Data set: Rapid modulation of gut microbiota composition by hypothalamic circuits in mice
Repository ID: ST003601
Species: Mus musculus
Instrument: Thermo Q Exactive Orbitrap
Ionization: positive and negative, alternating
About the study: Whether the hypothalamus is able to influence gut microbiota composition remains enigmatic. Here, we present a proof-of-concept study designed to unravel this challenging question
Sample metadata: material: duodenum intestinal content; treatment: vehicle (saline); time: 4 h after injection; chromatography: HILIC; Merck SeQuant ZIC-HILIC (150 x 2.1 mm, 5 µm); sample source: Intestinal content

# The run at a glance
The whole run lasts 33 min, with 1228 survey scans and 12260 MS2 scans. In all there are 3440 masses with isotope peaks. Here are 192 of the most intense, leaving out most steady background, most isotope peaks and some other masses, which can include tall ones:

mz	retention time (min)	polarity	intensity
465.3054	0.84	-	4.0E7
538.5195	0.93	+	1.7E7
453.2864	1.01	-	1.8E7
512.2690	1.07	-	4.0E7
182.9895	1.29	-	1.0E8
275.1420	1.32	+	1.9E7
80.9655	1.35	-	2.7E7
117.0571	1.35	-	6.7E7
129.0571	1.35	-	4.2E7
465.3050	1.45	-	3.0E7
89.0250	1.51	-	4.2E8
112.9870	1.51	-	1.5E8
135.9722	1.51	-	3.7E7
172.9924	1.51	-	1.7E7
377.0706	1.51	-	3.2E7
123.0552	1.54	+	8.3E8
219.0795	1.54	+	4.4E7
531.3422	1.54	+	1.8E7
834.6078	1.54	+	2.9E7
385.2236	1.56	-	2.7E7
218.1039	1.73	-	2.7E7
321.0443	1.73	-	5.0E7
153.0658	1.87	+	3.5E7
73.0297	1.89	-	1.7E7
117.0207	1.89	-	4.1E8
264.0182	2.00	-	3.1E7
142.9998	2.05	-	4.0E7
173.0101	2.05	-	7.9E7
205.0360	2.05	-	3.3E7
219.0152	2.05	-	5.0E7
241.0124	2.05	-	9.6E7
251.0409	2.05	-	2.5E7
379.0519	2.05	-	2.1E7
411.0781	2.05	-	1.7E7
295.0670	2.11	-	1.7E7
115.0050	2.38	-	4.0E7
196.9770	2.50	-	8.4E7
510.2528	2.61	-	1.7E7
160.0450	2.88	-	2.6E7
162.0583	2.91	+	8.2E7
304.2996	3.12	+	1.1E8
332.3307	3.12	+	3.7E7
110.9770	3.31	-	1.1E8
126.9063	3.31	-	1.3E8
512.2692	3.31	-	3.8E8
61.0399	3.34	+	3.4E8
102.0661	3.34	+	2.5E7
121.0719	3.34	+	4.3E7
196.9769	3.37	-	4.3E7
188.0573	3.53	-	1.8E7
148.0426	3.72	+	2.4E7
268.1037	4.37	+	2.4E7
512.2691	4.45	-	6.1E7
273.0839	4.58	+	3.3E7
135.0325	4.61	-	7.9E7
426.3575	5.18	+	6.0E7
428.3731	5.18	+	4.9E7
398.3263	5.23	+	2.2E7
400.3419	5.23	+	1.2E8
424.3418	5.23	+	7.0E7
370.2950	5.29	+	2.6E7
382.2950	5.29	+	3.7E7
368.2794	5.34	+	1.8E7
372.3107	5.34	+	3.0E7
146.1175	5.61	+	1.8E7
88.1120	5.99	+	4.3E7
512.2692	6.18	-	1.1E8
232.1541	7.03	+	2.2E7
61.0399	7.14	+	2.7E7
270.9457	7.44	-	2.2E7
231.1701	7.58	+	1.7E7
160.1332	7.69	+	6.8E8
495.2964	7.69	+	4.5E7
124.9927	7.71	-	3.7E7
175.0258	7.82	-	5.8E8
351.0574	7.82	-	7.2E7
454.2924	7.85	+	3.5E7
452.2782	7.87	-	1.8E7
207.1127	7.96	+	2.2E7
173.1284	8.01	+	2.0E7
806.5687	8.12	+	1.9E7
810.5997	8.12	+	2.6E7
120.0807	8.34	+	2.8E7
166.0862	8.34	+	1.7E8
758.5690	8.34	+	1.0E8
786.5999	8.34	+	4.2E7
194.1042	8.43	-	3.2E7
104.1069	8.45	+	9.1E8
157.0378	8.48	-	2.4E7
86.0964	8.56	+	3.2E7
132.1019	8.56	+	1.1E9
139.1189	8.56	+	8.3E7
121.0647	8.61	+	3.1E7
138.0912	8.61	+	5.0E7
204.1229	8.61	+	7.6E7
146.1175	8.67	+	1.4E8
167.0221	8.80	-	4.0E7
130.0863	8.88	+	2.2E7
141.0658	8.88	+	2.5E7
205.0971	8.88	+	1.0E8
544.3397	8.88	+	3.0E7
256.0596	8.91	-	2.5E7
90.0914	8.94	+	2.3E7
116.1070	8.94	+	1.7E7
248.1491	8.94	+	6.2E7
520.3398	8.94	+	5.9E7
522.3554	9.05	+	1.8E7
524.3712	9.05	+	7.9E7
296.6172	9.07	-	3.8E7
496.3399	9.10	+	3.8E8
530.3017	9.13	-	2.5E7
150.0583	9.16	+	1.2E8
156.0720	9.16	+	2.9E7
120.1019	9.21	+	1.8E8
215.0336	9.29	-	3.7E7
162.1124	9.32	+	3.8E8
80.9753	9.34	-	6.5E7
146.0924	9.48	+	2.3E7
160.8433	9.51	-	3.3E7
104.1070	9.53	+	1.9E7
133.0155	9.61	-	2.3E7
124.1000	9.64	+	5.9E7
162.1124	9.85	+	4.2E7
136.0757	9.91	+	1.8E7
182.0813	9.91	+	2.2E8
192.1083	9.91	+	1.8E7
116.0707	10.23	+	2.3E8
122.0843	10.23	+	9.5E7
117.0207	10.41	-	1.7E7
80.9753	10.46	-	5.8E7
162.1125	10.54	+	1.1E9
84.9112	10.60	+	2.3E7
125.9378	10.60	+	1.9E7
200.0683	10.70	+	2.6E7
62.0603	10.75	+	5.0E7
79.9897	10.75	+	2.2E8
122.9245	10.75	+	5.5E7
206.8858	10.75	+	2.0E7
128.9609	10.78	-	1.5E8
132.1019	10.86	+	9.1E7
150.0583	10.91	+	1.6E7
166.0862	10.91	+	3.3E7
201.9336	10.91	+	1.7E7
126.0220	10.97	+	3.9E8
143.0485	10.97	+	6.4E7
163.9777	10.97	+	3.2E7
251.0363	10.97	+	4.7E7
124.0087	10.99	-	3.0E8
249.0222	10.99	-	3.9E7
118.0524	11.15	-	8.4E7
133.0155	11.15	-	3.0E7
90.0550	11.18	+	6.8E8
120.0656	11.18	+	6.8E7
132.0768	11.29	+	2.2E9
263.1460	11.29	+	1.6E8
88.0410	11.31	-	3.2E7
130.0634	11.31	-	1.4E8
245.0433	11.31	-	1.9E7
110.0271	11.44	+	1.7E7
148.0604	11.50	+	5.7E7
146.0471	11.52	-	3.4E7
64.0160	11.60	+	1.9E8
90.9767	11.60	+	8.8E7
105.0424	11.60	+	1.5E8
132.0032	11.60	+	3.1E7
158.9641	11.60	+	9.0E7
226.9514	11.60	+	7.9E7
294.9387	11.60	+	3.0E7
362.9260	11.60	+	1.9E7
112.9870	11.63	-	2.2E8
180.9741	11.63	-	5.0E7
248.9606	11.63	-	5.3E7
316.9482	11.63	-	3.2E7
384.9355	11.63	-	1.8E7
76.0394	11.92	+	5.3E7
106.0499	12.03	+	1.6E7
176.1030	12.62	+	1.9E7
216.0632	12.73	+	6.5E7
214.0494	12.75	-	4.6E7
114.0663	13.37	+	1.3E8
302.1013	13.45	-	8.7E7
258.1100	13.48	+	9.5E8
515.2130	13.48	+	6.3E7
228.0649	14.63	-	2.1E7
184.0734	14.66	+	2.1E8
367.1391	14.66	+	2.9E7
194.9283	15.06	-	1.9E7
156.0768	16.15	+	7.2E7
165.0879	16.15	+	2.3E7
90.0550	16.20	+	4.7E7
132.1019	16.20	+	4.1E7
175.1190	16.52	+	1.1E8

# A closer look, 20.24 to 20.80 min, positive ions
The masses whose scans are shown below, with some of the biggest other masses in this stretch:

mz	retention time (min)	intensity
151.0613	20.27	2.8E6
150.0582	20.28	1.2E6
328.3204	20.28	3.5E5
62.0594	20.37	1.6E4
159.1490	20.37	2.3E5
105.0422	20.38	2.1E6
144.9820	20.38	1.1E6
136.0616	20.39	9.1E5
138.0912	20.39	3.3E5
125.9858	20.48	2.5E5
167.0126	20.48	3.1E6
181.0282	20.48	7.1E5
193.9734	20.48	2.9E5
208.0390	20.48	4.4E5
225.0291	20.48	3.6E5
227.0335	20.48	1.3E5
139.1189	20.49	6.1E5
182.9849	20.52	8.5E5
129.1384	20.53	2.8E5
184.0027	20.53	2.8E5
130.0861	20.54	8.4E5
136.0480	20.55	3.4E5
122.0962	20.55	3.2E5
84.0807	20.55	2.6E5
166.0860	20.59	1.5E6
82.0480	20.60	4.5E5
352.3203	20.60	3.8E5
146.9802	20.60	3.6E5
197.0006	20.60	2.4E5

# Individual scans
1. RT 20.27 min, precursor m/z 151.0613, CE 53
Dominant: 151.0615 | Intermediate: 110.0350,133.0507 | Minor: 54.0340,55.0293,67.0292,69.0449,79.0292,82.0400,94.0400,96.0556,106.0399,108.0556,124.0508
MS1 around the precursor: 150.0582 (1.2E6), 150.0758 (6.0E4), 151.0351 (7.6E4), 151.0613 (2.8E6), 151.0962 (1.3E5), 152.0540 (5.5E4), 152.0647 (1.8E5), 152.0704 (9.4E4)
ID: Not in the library, but it fragments like Hypoxanthine (O=c1[nH]cnc2[nH]cnc12) offset by +14.0157 = +CH2. (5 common, 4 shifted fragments) Likely C6H6N4O, observed as [M+H]+. Suggests one more CH2 (methylated form or homolog). Treat the relationship as a lead only.
Assigned peaks: m/z 54.0340 C3H4N+ (loss of C3H3N3O); m/z 55.0293 C2H3N2+ (loss of C4H4N2O); m/z 67.0292 C3H3N2+ (loss of C3H4N2O); m/z 69.0449 C3H5N2+ (loss of C3H2N2O); m/z 79.0292 C4H3N2+ (loss of C2H4N2O); m/z 82.0400 C3H4N3+ (loss of C3H3NO); m/z 94.0400 C4H4N3+ (loss of C2H3NO); m/z 96.0556 C4H6N3+ (loss of C2HNO); m/z 106.0399 C5H4N3+ (loss of CH3NO); m/z 108.0556 C5H6N3+ (loss of HNCO); m/z 110.0350 C4H4N3O+ (loss of C2H3N); m/z 124.0508 C5H6N3O+ (loss of HCN); m/z 133.0507 C6H5N4+ (loss of H2O); m/z 151.0615 precursor

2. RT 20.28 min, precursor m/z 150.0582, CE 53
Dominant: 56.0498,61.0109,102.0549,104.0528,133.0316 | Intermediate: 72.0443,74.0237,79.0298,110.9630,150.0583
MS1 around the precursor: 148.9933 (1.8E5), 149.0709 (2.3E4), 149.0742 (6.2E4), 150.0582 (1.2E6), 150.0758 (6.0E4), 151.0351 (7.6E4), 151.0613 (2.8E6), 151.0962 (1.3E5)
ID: Putatively Methionine (C5H11NO2S, [M+H]+): CSCCC(N)C(=O)O. Belongs to Organic acids and derivatives > Carboxylic acids and derivatives.
Assigned peaks: m/z 56.0498 C3H6N+ (loss of C2H6O2S); m/z 61.0109 C2H5S+ (loss of C3H7NO2); m/z 102.0549 C4H8NO2+ (loss of CH4S); m/z 104.0528 C4H10NS+ (loss of CH2O2); m/z 133.0316 C5H9O2S+ (loss of NH3); m/z 150.0583 precursor

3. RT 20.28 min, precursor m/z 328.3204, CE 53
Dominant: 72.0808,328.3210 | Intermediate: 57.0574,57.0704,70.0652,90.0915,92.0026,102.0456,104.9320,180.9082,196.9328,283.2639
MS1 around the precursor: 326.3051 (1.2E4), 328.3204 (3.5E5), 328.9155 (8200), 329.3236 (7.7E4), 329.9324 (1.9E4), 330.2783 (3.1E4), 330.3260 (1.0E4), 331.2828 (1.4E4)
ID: Likely formula C20H41NO2 ([M+H]+, ion C20H42NO2+). Estimated probability 0.97. Likely class: Fatty Acyls.
Assigned peaks: m/z 57.0704 C4H9+; m/z 70.0652 C4H8N+; m/z 72.0808 C4H10N+; m/z 90.0915 C4H12NO+; m/z 283.2639 C18H35O2+ (loss of C2H7N); m/z 328.3210 precursor
Ranked candidates for C20H41NO2 [M+H]+: 2-(dimethylamino)ethyl hexadecanoate, CCCCCCCCCCCCCCCC(=O)OCCN(C)C 0.16; 1-(dimethylamino)ethyl hexadecanoate, CCCCCCCCCCCCCCCC(=O)OC(C)N(C)C 0.09; other 0.75

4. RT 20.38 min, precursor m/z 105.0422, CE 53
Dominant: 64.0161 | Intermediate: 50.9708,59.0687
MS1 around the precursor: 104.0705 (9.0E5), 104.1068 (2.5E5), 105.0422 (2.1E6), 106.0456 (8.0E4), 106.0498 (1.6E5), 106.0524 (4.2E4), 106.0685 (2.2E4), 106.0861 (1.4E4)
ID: The ion is C4H6N2Na+. Another ion of the same compound would help confirm this. Estimated probability 0.96.
Assigned peaks: m/z 64.0161 C2H3NNa+ (loss of C2H3N)

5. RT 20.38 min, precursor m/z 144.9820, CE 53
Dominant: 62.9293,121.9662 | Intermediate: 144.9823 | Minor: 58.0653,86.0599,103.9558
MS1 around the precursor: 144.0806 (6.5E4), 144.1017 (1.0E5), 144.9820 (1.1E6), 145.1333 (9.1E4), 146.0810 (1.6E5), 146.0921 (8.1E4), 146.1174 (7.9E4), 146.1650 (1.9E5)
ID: Likely inorganic or metal-containing ion. Estimated probability 0.80.

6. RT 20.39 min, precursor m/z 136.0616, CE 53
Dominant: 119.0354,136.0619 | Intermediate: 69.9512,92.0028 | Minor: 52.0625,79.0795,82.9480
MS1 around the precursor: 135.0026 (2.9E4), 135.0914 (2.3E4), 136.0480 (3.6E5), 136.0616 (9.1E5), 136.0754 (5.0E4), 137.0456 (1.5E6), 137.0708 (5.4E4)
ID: The ion is C5H6N5+. Estimated probability 0.96.
Assigned peaks: m/z 119.0354 C5H3N4+ (loss of NH3); m/z 136.0619 precursor

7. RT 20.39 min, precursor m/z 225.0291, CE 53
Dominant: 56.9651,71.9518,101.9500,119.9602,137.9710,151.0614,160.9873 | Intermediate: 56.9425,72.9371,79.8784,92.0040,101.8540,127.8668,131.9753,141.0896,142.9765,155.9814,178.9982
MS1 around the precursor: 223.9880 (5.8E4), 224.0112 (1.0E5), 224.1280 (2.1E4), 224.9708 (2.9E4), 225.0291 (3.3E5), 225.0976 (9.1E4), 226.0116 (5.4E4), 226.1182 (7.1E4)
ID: Likely inorganic or metal-containing ion. Estimated probability 0.80.

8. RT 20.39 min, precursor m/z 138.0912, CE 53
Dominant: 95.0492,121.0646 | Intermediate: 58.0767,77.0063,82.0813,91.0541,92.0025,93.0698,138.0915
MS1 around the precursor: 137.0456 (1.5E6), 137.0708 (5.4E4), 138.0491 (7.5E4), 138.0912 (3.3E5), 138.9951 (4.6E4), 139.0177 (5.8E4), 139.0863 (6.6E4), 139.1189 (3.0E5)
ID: The ion is C8H12NO+. Estimated probability 1.00. Likely class: Benzene and substituted derivatives.
Assigned peaks: m/z 91.0541 C7H7+ (loss of CH5NO); m/z 93.0698 C7H9+ (loss of CH3NO); m/z 95.0492 C6H7O+ (loss of C2H5N); m/z 121.0646 C8H9O+ (loss of NH3); m/z 138.0915 precursor

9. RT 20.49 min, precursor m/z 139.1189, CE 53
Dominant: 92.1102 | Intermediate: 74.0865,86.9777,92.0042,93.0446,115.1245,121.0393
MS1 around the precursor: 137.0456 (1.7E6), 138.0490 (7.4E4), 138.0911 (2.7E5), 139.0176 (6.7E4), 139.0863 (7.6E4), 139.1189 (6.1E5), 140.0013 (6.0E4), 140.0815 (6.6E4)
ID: No formula scored well. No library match.

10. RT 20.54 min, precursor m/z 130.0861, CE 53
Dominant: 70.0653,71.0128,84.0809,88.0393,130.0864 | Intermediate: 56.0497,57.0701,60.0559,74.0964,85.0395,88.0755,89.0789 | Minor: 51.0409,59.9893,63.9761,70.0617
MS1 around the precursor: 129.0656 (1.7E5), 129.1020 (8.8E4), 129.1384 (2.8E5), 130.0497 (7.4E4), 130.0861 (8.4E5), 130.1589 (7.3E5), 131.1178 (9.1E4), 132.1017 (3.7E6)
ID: Likely formula C6H11NO2 ([M+H]+, ion C6H12NO2+). Estimated probability 0.96. Likely class: Carboxylic acids and derivatives.
Assigned peaks: m/z 56.0497 C3H6N+ (loss of C3H6O2); m/z 57.0701 C4H9+ (loss of C2H3NO2); m/z 70.0653 C4H8N+ (loss of C2H4O2); m/z 71.0128 C3H3O2+ (loss of C3H9N); m/z 74.0964 C4H12N+ (loss of C2O2); m/z 84.0809 C5H10N+ (loss of CH2O2); m/z 88.0393 C3H6NO2+ (loss of C3H6); m/z 88.0755 C4H10NO+ (loss of C2H2O); m/z 130.0864 precursor
Ranked candidates for C6H11NO2 [M+H]+: Pipecolic acid, O=C(O)C1CCCCN1 0.33; 2-iminohexanoic acid, CCCCC(=N)C(=O)O 0.04; other 0.63

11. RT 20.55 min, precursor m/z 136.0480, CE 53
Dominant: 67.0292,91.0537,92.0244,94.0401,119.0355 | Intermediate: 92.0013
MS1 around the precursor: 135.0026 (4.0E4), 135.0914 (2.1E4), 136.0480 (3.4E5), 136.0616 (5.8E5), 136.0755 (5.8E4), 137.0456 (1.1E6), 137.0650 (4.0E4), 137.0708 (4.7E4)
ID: Ion formula probably C4H7N3NaO+. Another ion of the same compound would help confirm this. The spectrum may be mixed.

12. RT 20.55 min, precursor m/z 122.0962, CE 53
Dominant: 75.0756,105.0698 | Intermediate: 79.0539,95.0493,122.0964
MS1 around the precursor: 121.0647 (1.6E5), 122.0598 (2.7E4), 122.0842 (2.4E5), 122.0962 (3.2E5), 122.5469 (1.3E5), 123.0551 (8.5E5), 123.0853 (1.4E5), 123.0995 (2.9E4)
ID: The ion is C8H12N+. Some main peaks are unassigned, so the spectrum may be mixed. The spectrum may be mixed.

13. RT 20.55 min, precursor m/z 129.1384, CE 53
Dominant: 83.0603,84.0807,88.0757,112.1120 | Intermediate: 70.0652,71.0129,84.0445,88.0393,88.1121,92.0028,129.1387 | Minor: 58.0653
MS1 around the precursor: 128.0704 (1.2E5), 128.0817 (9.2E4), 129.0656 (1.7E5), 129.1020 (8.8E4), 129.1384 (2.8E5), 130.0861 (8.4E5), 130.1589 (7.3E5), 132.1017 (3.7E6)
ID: Likely formula C7H16N2 ([M+H]+, ion C7H17N2+). Some main peaks are unassigned, so the spectrum may be mixed. The spectrum may be mixed.

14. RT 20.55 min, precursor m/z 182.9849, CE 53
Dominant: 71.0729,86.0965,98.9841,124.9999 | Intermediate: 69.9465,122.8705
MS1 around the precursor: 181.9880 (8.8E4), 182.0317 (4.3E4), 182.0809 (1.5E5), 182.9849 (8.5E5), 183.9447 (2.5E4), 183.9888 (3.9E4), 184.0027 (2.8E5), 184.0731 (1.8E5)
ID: Likely inorganic or metal-containing ion. A better scan would help confirm this. Estimated probability 0.78.

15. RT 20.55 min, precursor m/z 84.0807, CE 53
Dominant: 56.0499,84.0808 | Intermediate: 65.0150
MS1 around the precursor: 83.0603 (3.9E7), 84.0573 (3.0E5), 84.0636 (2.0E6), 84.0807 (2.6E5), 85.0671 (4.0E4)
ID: The ion is C5H10N+. Estimated probability 1.00.
Assigned peaks: m/z 56.0499 C3H6N+ (loss of C2H4); m/z 84.0808 precursor

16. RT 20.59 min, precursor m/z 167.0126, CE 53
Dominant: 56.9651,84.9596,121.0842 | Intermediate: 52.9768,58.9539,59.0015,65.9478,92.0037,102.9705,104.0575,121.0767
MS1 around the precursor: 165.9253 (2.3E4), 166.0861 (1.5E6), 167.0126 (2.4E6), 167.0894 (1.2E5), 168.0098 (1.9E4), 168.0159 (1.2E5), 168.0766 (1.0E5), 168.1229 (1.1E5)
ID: Likely inorganic or metal-containing ion. A better scan would help confirm this. Estimated probability 0.78.

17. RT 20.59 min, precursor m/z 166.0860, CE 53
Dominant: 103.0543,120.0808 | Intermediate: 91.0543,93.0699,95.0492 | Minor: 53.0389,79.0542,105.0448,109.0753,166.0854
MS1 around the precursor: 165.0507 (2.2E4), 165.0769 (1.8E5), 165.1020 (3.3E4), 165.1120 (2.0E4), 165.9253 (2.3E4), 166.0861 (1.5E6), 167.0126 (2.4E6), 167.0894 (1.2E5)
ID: [M+H]+, C9H11NO2, NC(Cc1ccccc1)C(=O)O, Phenylalanine [level 2]. (Organic acids and derivatives / Carboxylic acids and derivatives).
Assigned peaks: m/z 53.0389 C4H5+ (loss of C5H7NO2); m/z 79.0542 C6H7+ (piece *c1ccccc1); m/z 91.0543 C7H7+ benzyl/tropylium; m/z 93.0699 C7H9+ (piece *Cc1ccccc1); m/z 95.0492 C6H7O+ (loss of C3H5NO); m/z 103.0543 C8H7+ (loss of CH5NO2); m/z 120.0808 C8H10N+ phenylalanine immonium; m/z 166.0854 precursor

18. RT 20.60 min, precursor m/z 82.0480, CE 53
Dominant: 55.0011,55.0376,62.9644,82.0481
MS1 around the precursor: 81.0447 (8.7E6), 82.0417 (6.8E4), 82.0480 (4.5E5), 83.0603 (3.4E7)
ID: The ion is C4H5N2+. What was isolated is the M+1 isotope of that ion.

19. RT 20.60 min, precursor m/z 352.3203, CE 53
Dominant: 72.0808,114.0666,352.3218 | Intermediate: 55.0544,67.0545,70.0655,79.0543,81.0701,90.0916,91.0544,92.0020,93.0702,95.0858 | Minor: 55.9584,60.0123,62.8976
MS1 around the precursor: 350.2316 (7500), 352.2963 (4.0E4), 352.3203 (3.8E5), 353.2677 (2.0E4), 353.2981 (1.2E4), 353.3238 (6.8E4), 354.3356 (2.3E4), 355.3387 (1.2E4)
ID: Tentatively 2-(dimethylamino)ethyl (9Z,12Z)-octadeca-9,12-dienoate, CCCCCC=CCC=CCCCCCCCC(=O)OCCN(C)C or a related isomer (C22H41NO2, [M+H]+). Estimated probability 0.55. Likely class: Fatty Acyls.
Assigned peaks: m/z 55.0544 C4H7+; m/z 67.0545 C5H7+; m/z 70.0655 C4H8N+; m/z 72.0808 C4H10N+; m/z 79.0543 C6H7+; m/z 81.0701 C6H9+; m/z 90.0916 C4H12NO+; m/z 91.0544 C7H7+; m/z 93.0702 C7H9+; m/z 95.0858 C7H11+; m/z 352.3218 precursor

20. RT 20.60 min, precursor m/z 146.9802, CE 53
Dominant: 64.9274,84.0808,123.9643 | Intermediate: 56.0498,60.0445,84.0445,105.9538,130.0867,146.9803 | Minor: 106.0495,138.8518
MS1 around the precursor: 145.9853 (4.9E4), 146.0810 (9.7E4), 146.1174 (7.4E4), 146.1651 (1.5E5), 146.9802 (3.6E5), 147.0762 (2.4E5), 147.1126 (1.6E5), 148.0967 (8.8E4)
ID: Likely inorganic or metal-containing ion. Estimated probability 0.80. The spectrum may be mixed.

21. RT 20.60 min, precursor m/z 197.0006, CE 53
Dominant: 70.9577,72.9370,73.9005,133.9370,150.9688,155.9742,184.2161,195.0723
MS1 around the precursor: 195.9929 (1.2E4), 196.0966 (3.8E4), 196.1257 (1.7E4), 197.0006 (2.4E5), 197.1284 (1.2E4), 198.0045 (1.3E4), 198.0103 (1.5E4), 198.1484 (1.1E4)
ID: Likely inorganic or metal-containing ion. Estimated probability 0.65.

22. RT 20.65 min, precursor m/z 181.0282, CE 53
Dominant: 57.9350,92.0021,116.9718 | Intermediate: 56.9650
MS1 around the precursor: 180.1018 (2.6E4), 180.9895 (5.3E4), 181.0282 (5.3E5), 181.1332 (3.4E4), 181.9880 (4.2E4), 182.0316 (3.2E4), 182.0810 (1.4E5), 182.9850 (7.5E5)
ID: Likely inorganic or metal-containing ion. Estimated probability 0.80.

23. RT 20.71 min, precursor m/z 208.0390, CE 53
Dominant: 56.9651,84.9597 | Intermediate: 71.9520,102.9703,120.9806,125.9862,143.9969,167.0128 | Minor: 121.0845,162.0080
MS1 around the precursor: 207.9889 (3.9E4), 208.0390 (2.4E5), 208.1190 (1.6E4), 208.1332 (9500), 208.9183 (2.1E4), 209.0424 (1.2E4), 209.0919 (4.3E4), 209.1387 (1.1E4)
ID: Likely inorganic or metal-containing ion. Estimated probability 0.80.

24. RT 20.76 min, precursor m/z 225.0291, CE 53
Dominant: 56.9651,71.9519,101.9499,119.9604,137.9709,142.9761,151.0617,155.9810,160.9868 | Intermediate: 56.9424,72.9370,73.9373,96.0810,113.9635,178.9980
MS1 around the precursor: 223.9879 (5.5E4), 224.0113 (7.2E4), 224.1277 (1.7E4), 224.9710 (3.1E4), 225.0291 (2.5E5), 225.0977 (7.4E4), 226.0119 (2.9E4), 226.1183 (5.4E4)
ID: Likely inorganic or metal-containing ion. Estimated probability 0.80.

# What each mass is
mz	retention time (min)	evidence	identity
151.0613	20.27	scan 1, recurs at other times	probably C6H6N4O [M+H]+ (perhaps background, or a peak's tail)
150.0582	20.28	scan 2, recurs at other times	putatively Methionine, C5H11NO2S [M+H]+ (perhaps background, or a peak's tail)
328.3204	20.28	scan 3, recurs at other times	probably C20H41NO2 [M+H]+ (perhaps background, or a peak's tail)
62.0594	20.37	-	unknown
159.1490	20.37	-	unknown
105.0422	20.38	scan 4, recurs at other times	probably C4H6N2Na+ (perhaps background, or a peak's tail)
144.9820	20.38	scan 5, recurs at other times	probably an inorganic or metal-containing ion (perhaps background, or a peak's tail)
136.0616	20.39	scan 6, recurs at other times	C5H6N5+ (perhaps background, or a peak's tail)
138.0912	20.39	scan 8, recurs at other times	C8H12NO+ (perhaps background, or a peak's tail)
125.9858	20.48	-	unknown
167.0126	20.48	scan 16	probably an inorganic or metal-containing ion
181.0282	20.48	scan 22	probably an inorganic or metal-containing ion
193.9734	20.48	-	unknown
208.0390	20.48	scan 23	probably an inorganic or metal-containing ion
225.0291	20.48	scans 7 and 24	probably an inorganic or metal-containing ion
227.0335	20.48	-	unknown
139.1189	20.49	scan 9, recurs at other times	unknown (perhaps background, or a peak's tail)
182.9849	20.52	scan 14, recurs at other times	probably an inorganic or metal-containing ion (perhaps background, or a peak's tail)
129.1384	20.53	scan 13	probably C7H16N2 [M+H]+ (the spectrum may be mixed)
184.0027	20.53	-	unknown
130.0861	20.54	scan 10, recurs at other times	probably C6H11NO2 [M+H]+ (perhaps background, or a peak's tail)
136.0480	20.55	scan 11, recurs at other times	tentatively C4H7N3NaO+ (the spectrum may be mixed) (perhaps background, or a peak's tail)
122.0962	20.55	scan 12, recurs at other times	probably C8H12N+ (the spectrum may be mixed) (perhaps background, or a peak's tail)
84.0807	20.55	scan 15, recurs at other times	C5H10N+ (perhaps background, or a peak's tail)
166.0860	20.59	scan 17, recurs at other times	putatively Phenylalanine, C9H11NO2 [M+H]+ (perhaps background, or a peak's tail)
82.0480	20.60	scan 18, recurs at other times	perhaps an isotope peak of C4H5N2+ (perhaps background, or a peak's tail)
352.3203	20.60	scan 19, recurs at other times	tentatively 2-(dimethylamino)ethyl (9Z,12Z)-octadeca-9,12-dienoate or an isomer, C22H41NO2 [M+H]+ (perhaps background, or a peak's tail)
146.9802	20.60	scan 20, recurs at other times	probably an inorganic or metal-containing ion (perhaps background, or a peak's tail)
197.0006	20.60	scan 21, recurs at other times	probably an inorganic or metal-containing ion (perhaps background, or a peak's tail)